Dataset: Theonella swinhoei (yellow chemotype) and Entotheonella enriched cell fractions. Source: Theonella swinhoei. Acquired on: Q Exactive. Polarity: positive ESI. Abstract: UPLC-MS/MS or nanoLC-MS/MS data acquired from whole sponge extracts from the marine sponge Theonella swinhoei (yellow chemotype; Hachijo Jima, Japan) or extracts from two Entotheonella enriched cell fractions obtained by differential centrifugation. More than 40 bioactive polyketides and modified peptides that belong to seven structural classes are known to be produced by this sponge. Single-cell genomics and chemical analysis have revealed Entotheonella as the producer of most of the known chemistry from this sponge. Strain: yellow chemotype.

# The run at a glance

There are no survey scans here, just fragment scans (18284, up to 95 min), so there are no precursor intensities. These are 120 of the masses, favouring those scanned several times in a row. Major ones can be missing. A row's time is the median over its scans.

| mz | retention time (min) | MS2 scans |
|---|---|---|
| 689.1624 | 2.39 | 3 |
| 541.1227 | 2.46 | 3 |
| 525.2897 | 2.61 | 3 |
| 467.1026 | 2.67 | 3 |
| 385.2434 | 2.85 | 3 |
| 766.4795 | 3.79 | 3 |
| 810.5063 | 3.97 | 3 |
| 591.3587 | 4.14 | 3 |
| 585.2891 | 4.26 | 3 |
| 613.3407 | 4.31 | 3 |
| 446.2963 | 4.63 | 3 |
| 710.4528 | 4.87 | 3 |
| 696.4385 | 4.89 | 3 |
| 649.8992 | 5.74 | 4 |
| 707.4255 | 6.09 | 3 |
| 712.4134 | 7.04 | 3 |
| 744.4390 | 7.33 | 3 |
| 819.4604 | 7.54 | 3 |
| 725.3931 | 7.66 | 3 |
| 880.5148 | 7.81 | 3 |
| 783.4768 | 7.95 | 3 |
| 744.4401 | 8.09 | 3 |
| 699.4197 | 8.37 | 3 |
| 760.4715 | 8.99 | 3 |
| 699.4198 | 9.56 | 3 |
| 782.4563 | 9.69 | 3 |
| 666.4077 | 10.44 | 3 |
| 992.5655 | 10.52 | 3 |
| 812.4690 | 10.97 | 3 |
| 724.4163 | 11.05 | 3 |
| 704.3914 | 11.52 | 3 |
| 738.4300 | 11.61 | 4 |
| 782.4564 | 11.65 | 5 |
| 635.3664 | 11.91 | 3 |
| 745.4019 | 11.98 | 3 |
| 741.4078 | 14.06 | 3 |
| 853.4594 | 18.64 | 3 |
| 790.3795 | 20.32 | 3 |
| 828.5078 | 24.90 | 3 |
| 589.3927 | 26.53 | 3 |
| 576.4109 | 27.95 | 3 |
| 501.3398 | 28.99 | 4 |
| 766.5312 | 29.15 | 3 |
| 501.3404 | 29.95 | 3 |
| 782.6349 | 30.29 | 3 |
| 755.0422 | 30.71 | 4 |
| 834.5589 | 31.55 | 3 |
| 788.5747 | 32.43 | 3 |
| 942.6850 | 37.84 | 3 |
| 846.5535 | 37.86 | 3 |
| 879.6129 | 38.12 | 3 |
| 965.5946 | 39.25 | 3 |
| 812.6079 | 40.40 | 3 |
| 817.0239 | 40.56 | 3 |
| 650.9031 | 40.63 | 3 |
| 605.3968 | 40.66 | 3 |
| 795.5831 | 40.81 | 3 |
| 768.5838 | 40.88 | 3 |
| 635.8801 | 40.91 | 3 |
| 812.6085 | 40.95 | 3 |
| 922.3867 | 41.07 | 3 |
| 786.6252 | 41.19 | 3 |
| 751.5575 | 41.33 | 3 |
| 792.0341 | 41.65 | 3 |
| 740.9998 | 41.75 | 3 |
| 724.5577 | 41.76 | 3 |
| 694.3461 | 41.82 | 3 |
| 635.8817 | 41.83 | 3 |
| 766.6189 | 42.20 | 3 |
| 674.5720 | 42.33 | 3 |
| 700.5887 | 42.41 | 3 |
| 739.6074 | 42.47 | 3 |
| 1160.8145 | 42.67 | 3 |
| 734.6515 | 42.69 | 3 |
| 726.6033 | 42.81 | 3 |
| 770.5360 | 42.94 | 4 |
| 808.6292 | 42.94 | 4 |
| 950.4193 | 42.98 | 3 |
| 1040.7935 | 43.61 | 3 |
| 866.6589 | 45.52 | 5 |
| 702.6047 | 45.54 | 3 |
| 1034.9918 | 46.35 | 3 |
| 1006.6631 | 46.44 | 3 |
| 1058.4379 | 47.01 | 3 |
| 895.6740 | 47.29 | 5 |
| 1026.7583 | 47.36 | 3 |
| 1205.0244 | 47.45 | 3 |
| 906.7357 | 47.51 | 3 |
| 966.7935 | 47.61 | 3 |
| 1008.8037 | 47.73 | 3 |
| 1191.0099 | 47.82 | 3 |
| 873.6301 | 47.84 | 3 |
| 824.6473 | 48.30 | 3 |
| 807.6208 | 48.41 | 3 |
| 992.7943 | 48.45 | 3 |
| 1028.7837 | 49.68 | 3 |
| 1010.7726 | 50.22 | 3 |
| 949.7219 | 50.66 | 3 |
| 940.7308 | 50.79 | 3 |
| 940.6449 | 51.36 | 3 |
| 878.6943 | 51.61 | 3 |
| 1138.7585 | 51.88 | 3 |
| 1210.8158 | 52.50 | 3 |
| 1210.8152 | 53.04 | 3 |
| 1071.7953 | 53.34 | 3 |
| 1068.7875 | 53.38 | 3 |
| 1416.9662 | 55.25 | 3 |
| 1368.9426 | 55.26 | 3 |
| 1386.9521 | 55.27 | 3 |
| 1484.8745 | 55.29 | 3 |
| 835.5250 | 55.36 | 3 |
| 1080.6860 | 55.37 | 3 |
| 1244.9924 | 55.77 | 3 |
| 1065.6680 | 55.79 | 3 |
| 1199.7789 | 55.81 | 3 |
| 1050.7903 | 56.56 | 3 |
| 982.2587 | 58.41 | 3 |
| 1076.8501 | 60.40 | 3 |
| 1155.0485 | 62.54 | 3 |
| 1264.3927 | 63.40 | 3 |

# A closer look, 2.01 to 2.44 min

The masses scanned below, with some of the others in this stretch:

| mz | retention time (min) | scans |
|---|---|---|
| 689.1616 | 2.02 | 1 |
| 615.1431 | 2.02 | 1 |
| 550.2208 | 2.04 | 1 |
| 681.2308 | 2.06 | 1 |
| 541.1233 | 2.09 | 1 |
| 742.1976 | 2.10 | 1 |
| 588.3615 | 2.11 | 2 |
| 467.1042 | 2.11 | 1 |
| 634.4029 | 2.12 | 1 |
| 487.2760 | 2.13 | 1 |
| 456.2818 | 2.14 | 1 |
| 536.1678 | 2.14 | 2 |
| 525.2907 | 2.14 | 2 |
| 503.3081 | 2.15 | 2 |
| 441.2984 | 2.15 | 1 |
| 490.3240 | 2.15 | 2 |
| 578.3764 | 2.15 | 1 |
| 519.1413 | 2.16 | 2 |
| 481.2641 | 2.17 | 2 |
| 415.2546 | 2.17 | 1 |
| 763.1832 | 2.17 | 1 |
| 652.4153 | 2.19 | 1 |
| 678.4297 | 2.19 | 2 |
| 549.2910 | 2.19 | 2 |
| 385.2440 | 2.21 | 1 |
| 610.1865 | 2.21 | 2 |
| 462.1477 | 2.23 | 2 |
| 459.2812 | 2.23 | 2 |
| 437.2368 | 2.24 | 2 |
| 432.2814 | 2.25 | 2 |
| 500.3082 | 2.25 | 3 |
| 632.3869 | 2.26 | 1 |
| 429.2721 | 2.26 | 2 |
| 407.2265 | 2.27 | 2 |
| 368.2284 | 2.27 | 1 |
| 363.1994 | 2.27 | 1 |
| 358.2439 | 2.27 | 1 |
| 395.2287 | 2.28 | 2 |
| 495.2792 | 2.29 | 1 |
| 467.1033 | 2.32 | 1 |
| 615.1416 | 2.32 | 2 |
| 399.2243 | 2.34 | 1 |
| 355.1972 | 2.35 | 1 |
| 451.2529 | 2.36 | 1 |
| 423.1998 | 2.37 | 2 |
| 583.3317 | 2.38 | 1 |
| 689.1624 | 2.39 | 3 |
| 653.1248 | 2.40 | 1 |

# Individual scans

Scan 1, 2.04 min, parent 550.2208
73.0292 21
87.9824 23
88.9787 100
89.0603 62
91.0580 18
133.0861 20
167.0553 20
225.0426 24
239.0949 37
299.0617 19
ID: Fragments with one fitting formula: 89.0603 C4H9O2+, 73.0292 C3H5O2+. Formula: undetermined. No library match.

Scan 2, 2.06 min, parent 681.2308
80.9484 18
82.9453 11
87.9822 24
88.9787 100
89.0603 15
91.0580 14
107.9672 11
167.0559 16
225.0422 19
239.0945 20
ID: Fragments with one fitting formula: 89.0603 C4H9O2+. Formula: undetermined. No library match.

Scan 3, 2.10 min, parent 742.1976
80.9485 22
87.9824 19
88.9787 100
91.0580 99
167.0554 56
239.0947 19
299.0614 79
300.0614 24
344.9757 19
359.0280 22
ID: Formula: undetermined. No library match.

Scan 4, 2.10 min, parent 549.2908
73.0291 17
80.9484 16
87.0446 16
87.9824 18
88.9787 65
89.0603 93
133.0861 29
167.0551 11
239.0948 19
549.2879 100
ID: Tentative composition C24H46NaO12+. Another ion of the same compound would help confirm this.
Annotated peaks:
- 549.2879: C24H46NaO12+ precursor
- 239.0948: C12H15O5+
- 167.0551: C5H11O6+
- 89.0603: C4H9O2+
- 87.0446: C4H7O2+
- 73.0291: C3H5O2+

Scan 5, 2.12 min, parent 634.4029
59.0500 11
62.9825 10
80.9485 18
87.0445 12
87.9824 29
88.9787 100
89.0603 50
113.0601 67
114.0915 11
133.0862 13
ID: Fragments with one fitting formula: 89.0603 C4H9O2+, 87.0445 C4H7O2+, 59.0500 C3H7O+. Formula: undetermined. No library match.

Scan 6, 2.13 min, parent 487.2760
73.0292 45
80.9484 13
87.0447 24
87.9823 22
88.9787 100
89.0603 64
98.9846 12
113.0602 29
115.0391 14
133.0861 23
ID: Fragments with one fitting formula: 89.0603 C4H9O2+, 87.0447 C4H7O2+, 73.0292 C3H5O2+. Formula: undetermined. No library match.

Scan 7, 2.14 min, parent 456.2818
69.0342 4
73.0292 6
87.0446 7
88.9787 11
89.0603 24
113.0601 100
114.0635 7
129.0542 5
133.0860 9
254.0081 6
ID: Tentatively C=C(C)C(=O)OCCOCCOCCOCCOCCOCCOCCOCCO or a related isomer (C20H38O10, [M+NH4]+).
Structure candidates for C20H38O10 [M+NH4]+, most likely first:
- C=C(C)C(=O)OCCOCCOCCOCCOCCOCCOCCOCCO: 0.36
- C#COCCOCCOCCOCCOCCOCCOCCOCCOCCO: 0.04
- not listed: 0.60
Annotated peaks:
- 129.0542: C6H9O3+
- 113.0601: C6H9O2+
- 89.0603: C4H9O2+
- 87.0446: C4H7O2+
- 73.0292: C3H5O2+

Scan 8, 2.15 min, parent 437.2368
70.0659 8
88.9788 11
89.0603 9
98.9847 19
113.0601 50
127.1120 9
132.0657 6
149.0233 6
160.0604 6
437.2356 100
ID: Fragments with one fitting formula: 132.0657 C5H10NO3+, 89.0603 C4H9O2+, 70.0659 C4H8N+. Formula: undetermined. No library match.

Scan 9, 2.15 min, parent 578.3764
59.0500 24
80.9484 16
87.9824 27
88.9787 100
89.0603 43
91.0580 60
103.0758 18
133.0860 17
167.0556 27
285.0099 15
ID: Tentative composition C25H56NO13+. Some main peaks are unassigned, so the spectrum may be mixed.

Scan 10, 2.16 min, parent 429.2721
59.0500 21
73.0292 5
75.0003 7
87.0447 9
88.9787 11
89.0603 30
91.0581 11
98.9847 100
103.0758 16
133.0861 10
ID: Fragments with one fitting formula: 89.0603 C4H9O2+, 87.0447 C4H7O2+, 73.0292 C3H5O2+, 59.0500 C3H7O+. Formula: undetermined. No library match.

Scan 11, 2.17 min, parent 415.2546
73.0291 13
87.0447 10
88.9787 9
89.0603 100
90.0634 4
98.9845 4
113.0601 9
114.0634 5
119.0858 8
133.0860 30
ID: Tentative composition C18H39O10+.
Structure candidates for C18H38O10 [M+H]+, most likely first:
- Nonaethylene glycol, OCCOCCOCCOCCOCCOCCOCCOCCOCCO: 0.27
- not listed: 0.73
Annotated peaks:
- 119.0858: C9H11+
- 113.0601: C6H9O2+
- 89.0603: C4H9O2+
- 87.0447: C4H7O2+
- 73.0291: C3H5O2+

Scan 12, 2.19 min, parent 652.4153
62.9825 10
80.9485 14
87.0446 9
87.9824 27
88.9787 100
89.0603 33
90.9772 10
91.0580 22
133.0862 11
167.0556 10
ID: Fragments with one fitting formula: 89.0603 C4H9O2+, 87.0446 C4H7O2+. Formula: undetermined. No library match.

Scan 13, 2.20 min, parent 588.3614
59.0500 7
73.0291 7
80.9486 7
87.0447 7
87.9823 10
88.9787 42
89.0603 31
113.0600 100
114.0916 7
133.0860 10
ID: Fragments with one fitting formula: 89.0603 C4H9O2+, 87.0447 C4H7O2+, 73.0291 C3H5O2+, 59.0500 C3H7O+. Formula: undetermined. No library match.

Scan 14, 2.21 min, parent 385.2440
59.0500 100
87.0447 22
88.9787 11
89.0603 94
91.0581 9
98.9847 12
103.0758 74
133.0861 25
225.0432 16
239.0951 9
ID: Tentative composition C17H37O9+.
Structure candidates for C17H36O9 [M+H]+, most likely first:
- COCCOCCOCCOCCOCCOCCOCCOCCO: 0.23
- not listed: 0.77
Annotated peaks:
- 103.0758: C5H11O2+
- 89.0603: C4H9O2+
- 87.0447: C4H7O2+
- 59.0500: C3H7O+

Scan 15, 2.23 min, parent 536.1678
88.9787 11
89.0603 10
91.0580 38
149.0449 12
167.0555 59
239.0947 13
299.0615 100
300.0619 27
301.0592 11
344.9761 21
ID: Likely siloxane background ion.

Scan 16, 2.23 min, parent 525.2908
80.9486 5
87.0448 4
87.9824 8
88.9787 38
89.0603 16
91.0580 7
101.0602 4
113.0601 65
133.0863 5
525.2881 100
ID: C24H45O12+; most likely C24H44O12 as [M+H]+. No structure assigned.
Annotated peaks:
- 525.2881: C24H45O12+ precursor
- 113.0601: C6H9O2+
- 101.0602: C5H9O2+
- 89.0603: C4H9O2+
- 87.0448: C4H7O2+

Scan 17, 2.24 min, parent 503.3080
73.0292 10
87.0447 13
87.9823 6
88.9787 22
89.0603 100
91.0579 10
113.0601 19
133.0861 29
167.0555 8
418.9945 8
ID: Tentatively undecaethylene glycol, OCCOCCOCCOCCOCCOCCOCCOCCOCCOCCOCCO or a related isomer (C22H46O12, [M+H]+). Class: Organooxygen compounds.
Structure candidates for C22H46O12 [M+H]+, most likely first:
- undecaethylene glycol, OCCOCCOCCOCCOCCOCCOCCOCCOCCOCCOCCO: 0.27
- not listed: 0.73
Annotated peaks:
- 167.0555: C5H11O6+
- 113.0601: C6H9O2+
- 89.0603: C4H9O2+
- 87.0447: C4H7O2+
- 73.0292: C3H5O2+

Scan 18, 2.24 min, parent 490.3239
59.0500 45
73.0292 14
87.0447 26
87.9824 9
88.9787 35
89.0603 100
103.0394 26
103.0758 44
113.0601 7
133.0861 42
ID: Tentatively COCCOCCOCCOCCOCCOCCOCCOCCOCCOCCO or a related isomer (C21H44O11, [M+NH4]+).
Structure candidates for C21H44O11 [M+NH4]+, most likely first:
- COCCOCCOCCOCCOCCOCCOCCOCCOCCOCCO: 0.43
- not listed: 0.57
Annotated peaks:
- 113.0601: C6H9O2+
- 103.0758: C5H11O2+
- 103.0394: C4H7O3+
- 89.0603: C4H9O2+
- 87.0447: C4H7O2+
- 73.0292: C3H5O2+
- 59.0500: C3H7O+

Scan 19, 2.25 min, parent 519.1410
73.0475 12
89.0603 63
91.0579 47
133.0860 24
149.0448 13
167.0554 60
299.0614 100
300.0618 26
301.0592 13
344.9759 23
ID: Likely siloxane background ion.

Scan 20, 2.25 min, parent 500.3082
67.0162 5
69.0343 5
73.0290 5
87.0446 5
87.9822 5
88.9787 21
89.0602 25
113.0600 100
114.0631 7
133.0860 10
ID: C22H46NO11+; most likely C22H42O11 as [M+NH4]+. No structure assigned.
Structure candidates for C22H42O11 [M+NH4]+, most likely first:
- C=C(C)C(=O)OCCOCCOCCOCCOCCOCCOCCOCCOCCO: 0.29
- not listed: 0.71
Annotated peaks:
- 113.0600: C6H9O2+
- 89.0602: C4H9O2+
- 87.0446: C4H7O2+
- 73.0290: C3H5O2+
- 69.0343: C4H5O+

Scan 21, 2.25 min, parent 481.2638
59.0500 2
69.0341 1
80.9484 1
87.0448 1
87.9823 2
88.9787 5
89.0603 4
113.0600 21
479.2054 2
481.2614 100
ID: [M+Na]+ of C20H42O11, probably decaethylene glycol, OCCOCCOCCOCCOCCOCCOCCOCCOCCOCCO. Class: Organooxygen compounds. Another ion of the same compound would help confirm this.
Annotated peaks:
- 481.2614: C20H42NaO11+ precursor
- 113.0600: C6H9O2+
- 89.0603: C4H9O2+ (piece *CCOCCO)
- 87.0448: C4H7O2+
- 69.0341: C4H5O+
- 59.0500: C3H7O+

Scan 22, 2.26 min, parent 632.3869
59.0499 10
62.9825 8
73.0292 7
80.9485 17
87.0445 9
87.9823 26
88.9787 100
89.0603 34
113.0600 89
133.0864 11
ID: Fragments with one fitting formula: 89.0603 C4H9O2+, 87.0445 C4H7O2+, 73.0292 C3H5O2+, 59.0499 C3H7O+. Formula: undetermined. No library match.

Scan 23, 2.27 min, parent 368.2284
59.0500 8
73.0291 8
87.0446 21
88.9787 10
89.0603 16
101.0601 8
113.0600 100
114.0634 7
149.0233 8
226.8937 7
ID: C16H34NO8+; most likely C16H30O8 as [M+NH4]+. No structure assigned.
Structure candidates for C16H30O8 [M+NH4]+, most likely first:
- C=C(C)C(=O)OCCOCCOCCOCCOCCOCCO: 0.24
- not listed: 0.76
Annotated peaks:
- 113.0600: C6H9O2+
- 101.0601: C5H9O2+
- 89.0603: C4H9O2+
- 87.0446: C4H7O2+
- 73.0291: C3H5O2+
- 59.0500: C3H7O+

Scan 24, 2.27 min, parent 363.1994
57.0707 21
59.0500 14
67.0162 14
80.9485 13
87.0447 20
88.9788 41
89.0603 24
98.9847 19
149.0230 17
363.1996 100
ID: Tentative composition C15H32NaO8+. Another ion of the same compound would help confirm this.

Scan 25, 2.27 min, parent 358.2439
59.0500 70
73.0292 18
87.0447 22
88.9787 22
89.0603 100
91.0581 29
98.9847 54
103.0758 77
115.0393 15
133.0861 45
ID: [M+NH4]+ of C15H32O8; best candidate, uncertain: COCCOCCOCCOCCOCCOCCOCCO.
Structure candidates for C15H32O8 [M+NH4]+, most likely first:
- COCCOCCOCCOCCOCCOCCOCCO: 0.69
- not listed: 0.31
Annotated peaks:
- 115.0393: C5H7O3+
- 103.0758: C5H11O2+
- 89.0603: C4H9O2+
- 87.0447: C4H7O2+
- 73.0292: C3H5O2+
- 59.0500: C3H7O+

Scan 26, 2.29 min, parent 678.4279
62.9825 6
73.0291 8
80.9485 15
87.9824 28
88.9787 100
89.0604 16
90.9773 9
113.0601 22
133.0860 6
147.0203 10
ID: Fragments with one fitting formula: 89.0604 C4H9O2+, 73.0291 C3H5O2+. Formula: undetermined. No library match.

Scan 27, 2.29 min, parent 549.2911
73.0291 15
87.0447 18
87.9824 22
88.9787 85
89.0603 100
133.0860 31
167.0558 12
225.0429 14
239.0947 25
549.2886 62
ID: Fragments with one fitting formula: 89.0603 C4H9O2+, 87.0447 C4H7O2+, 73.0291 C3H5O2+. Formula: undetermined. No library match.

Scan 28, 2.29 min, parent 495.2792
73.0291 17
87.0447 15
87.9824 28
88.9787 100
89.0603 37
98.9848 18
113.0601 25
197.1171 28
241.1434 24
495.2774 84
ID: C21H44NaO11+; most likely C21H44O11 as [M+Na]+. No structure assigned. Another ion of the same compound would help confirm this.
Annotated peaks:
- 495.2774: C21H44NaO11+ precursor
- 113.0601: C6H9O2+
- 89.0603: C4H9O2+
- 87.0447: C4H7O2+
- 73.0291: C3H5O2+

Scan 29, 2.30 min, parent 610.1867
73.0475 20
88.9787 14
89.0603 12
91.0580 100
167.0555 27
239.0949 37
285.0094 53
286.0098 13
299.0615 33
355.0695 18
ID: Likely siloxane background ion.

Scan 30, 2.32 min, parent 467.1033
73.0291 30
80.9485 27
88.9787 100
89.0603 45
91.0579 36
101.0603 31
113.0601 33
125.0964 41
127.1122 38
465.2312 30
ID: Fragments with one fitting formula: 89.0603 C4H9O2+, 73.0291 C3H5O2+. Formula: undetermined. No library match.

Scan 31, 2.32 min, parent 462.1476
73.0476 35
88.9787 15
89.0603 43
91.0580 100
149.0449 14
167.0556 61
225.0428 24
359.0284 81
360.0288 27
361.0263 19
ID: Likely siloxane background ion.

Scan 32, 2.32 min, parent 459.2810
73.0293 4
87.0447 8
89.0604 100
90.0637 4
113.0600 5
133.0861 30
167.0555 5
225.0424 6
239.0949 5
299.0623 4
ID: Comes out with scan 21, and together they fit one molecule, C20H42O11, as [M+Na]+ there and [M+H]+ here. [M+H]+ of C20H42O11, probably decaethylene glycol, OCCOCCOCCOCCOCCOCCOCCOCCOCCOCCO. Class: Organooxygen compounds.
Structure candidates for C20H42O11 [M+H]+, most likely first:
- decaethylene glycol, OCCOCCOCCOCCOCCOCCOCCOCCOCCOCCO: 0.89
- not listed: 0.11
Annotated peaks:
- 239.0949: C12H15O5+
- 167.0555: C5H11O6+
- 113.0600: C6H9O2+
- 89.0604: C4H9O2+ (piece *CCOCCO)
- 87.0447: C4H7O2+

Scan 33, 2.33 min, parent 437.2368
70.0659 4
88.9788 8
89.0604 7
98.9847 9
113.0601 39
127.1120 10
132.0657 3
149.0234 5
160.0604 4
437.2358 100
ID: Fragments with one fitting formula: 132.0657 C5H10NO3+, 89.0604 C4H9O2+, 70.0659 C4H8N+. Formula: undetermined. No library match.

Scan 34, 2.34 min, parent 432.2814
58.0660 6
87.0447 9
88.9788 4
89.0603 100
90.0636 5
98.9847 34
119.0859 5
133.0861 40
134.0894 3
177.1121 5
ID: [M+NH4]+ of C18H38O10; best candidate, uncertain: Nonaethylene glycol, OCCOCCOCCOCCOCCOCCOCCOCCOCCO.
Structure candidates for C18H38O10 [M+NH4]+, most likely first:
- Nonaethylene glycol, OCCOCCOCCOCCOCCOCCOCCOCCOCCO: 0.53
- not listed: 0.47
Annotated peaks:
- 177.1121: C8H17O4+
- 119.0859: C9H11+
- 89.0603: C4H9O2+
- 87.0447: C4H7O2+

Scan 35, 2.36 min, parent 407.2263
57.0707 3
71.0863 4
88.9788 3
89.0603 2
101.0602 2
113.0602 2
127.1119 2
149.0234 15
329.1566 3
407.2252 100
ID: [M+Na]+ of C17H36O9; best candidate, uncertain: COCCOCCOCCOCCOCCOCCOCCOCCO. Another ion of the same compound would help confirm this.
Annotated peaks:
- 407.2252: C17H36NaO9+ precursor
- 127.1119: C8H15O+
- 113.0602: C6H9O2+
- 101.0602: C5H9O2+
- 89.0603: C4H9O2+
- 71.0863: C5H11+
- 57.0707: C4H9+

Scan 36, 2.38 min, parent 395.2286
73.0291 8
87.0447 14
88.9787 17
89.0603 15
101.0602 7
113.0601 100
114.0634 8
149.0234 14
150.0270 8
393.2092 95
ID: C18H35O9+; most likely C18H34O9 as [M+H]+. No structure assigned.
Structure candidates for C18H34O9 [M+H]+, most likely first:
- C=C(C)C(=O)OCCOCCOCCOCCOCCOCCOCCO: 0.50
- not listed: 0.50
Annotated peaks:
- 113.0601: C6H9O2+
- 101.0602: C5H9O2+
- 89.0603: C4H9O2+
- 87.0447: C4H7O2+
- 73.0291: C3H5O2+

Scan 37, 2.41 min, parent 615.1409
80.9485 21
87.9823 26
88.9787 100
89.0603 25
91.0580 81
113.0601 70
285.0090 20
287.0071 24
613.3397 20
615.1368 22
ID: Fragments with one fitting formula: 89.0603 C4H9O2+. Formula: undetermined. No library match.

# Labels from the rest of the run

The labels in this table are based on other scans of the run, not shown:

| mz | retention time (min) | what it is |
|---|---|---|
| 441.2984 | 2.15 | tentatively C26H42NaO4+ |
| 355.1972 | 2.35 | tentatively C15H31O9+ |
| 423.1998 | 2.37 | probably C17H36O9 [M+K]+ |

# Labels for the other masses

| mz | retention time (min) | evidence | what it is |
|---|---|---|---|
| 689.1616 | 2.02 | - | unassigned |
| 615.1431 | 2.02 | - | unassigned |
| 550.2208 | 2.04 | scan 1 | unassigned |
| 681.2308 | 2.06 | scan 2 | unassigned |
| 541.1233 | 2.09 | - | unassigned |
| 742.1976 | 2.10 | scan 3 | unassigned |
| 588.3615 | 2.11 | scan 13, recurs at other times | unassigned (perhaps background, or a peak's tail) |
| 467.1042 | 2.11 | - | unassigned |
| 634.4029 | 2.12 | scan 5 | unassigned |
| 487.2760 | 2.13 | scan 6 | unassigned |
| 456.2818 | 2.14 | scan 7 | tentatively C=C(C)C(=O)OCCOCCOCCOCCOCCOCCOCCOCCO or an isomer, C20H38O10 [M+NH4]+, usually a lab contaminant |
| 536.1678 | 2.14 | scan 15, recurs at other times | probably a siloxane background ion (perhaps background, or a peak's tail) |
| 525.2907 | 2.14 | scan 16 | probably C24H44O12 [M+H]+ |
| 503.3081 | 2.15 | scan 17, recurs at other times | tentatively undecaethylene glycol or an isomer, C22H46O12 [M+H]+, usually a lab contaminant (perhaps background, or a peak's tail) |
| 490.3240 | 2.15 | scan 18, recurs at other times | tentatively COCCOCCOCCOCCOCCOCCOCCOCCOCCOCCO or an isomer, C21H44O11 [M+NH4]+, usually a lab contaminant (perhaps background, or a peak's tail) |
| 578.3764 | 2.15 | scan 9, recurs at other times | tentatively C25H56NO13+ (the spectrum may be mixed) (perhaps background, or a peak's tail) |
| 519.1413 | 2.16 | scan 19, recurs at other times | probably a siloxane background ion (perhaps background, or a peak's tail) |
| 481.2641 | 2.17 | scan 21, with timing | probably [M+Na]+ of the molecule that gives 459.2812 (likely decaethylene glycol), usually a lab contaminant |
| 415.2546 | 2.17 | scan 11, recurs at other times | tentatively C18H39O10+ (perhaps background, or a peak's tail) |
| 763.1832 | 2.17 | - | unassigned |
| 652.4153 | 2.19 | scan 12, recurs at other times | unassigned (perhaps background, or a peak's tail) |
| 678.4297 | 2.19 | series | probably an ethoxylated polymer, in a series with steps of C2H4O |
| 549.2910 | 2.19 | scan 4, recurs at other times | tentatively C24H46NaO12+ (perhaps background, or a peak's tail) |
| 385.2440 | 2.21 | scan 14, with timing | probably [M+H]+ of the molecule that gives 407.2265 (tentatively COCCOCCOCCOCCOCCOCCOCCOCCO), usually a lab contaminant |
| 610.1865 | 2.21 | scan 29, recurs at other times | probably a siloxane background ion (perhaps background, or a peak's tail) |
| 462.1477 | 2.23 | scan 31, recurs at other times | probably a siloxane background ion (perhaps background, or a peak's tail) |
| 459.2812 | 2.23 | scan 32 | likely decaethylene glycol, C20H42O11 [M+H]+, usually a lab contaminant |
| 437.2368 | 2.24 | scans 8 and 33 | unassigned |
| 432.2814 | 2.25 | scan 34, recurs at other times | tentatively Nonaethylene glycol, C18H38O10 [M+NH4]+, usually a lab contaminant (perhaps background, or a peak's tail) |
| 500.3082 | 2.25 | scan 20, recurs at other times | probably C22H42O11 [M+NH4]+ (perhaps background, or a peak's tail) |
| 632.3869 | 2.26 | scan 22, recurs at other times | unassigned (perhaps background, or a peak's tail) |
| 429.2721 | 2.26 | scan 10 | unassigned |
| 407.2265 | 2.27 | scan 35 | tentatively COCCOCCOCCOCCOCCOCCOCCOCCO, C17H36O9 [M+Na]+, usually a lab contaminant |
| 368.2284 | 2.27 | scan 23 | probably C16H30O8 [M+NH4]+ |
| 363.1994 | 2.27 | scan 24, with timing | probably [M+Na]+ of the molecule that gives 358.2439 (tentatively COCCOCCOCCOCCOCCOCCOCCO), usually a lab contaminant |
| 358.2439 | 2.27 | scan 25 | tentatively COCCOCCOCCOCCOCCOCCOCCO, C15H32O8 [M+NH4]+, usually a lab contaminant |
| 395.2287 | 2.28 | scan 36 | probably C18H34O9 [M+H]+ |
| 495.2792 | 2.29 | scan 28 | probably C21H44O11 [M+Na]+ |
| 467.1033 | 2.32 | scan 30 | unassigned |
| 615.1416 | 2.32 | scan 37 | unassigned |
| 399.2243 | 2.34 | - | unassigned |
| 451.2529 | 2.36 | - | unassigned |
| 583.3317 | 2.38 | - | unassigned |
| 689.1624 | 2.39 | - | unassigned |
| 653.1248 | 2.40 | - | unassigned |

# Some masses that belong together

- At 2.23 min, 2 masses probably come from one molecule, likely decaethylene glycol (C20H42O11), usually a lab contaminant: 459.2812 [M+H]+ and 481.2641 [M+Na]+.
- At 2.27 min, 2 masses probably come from one molecule, tentatively COCCOCCOCCOCCOCCOCCOCCOCCO (C17H36O9), usually a lab contaminant: 407.2265 [M+Na]+ and 385.2440 [M+H]+.
- At 2.27 min, 2 masses probably come from one molecule, tentatively COCCOCCOCCOCCOCCOCCOCCO (C15H32O8), usually a lab contaminant: 358.2439 [M+NH4]+ and 363.1994 [M+Na]+.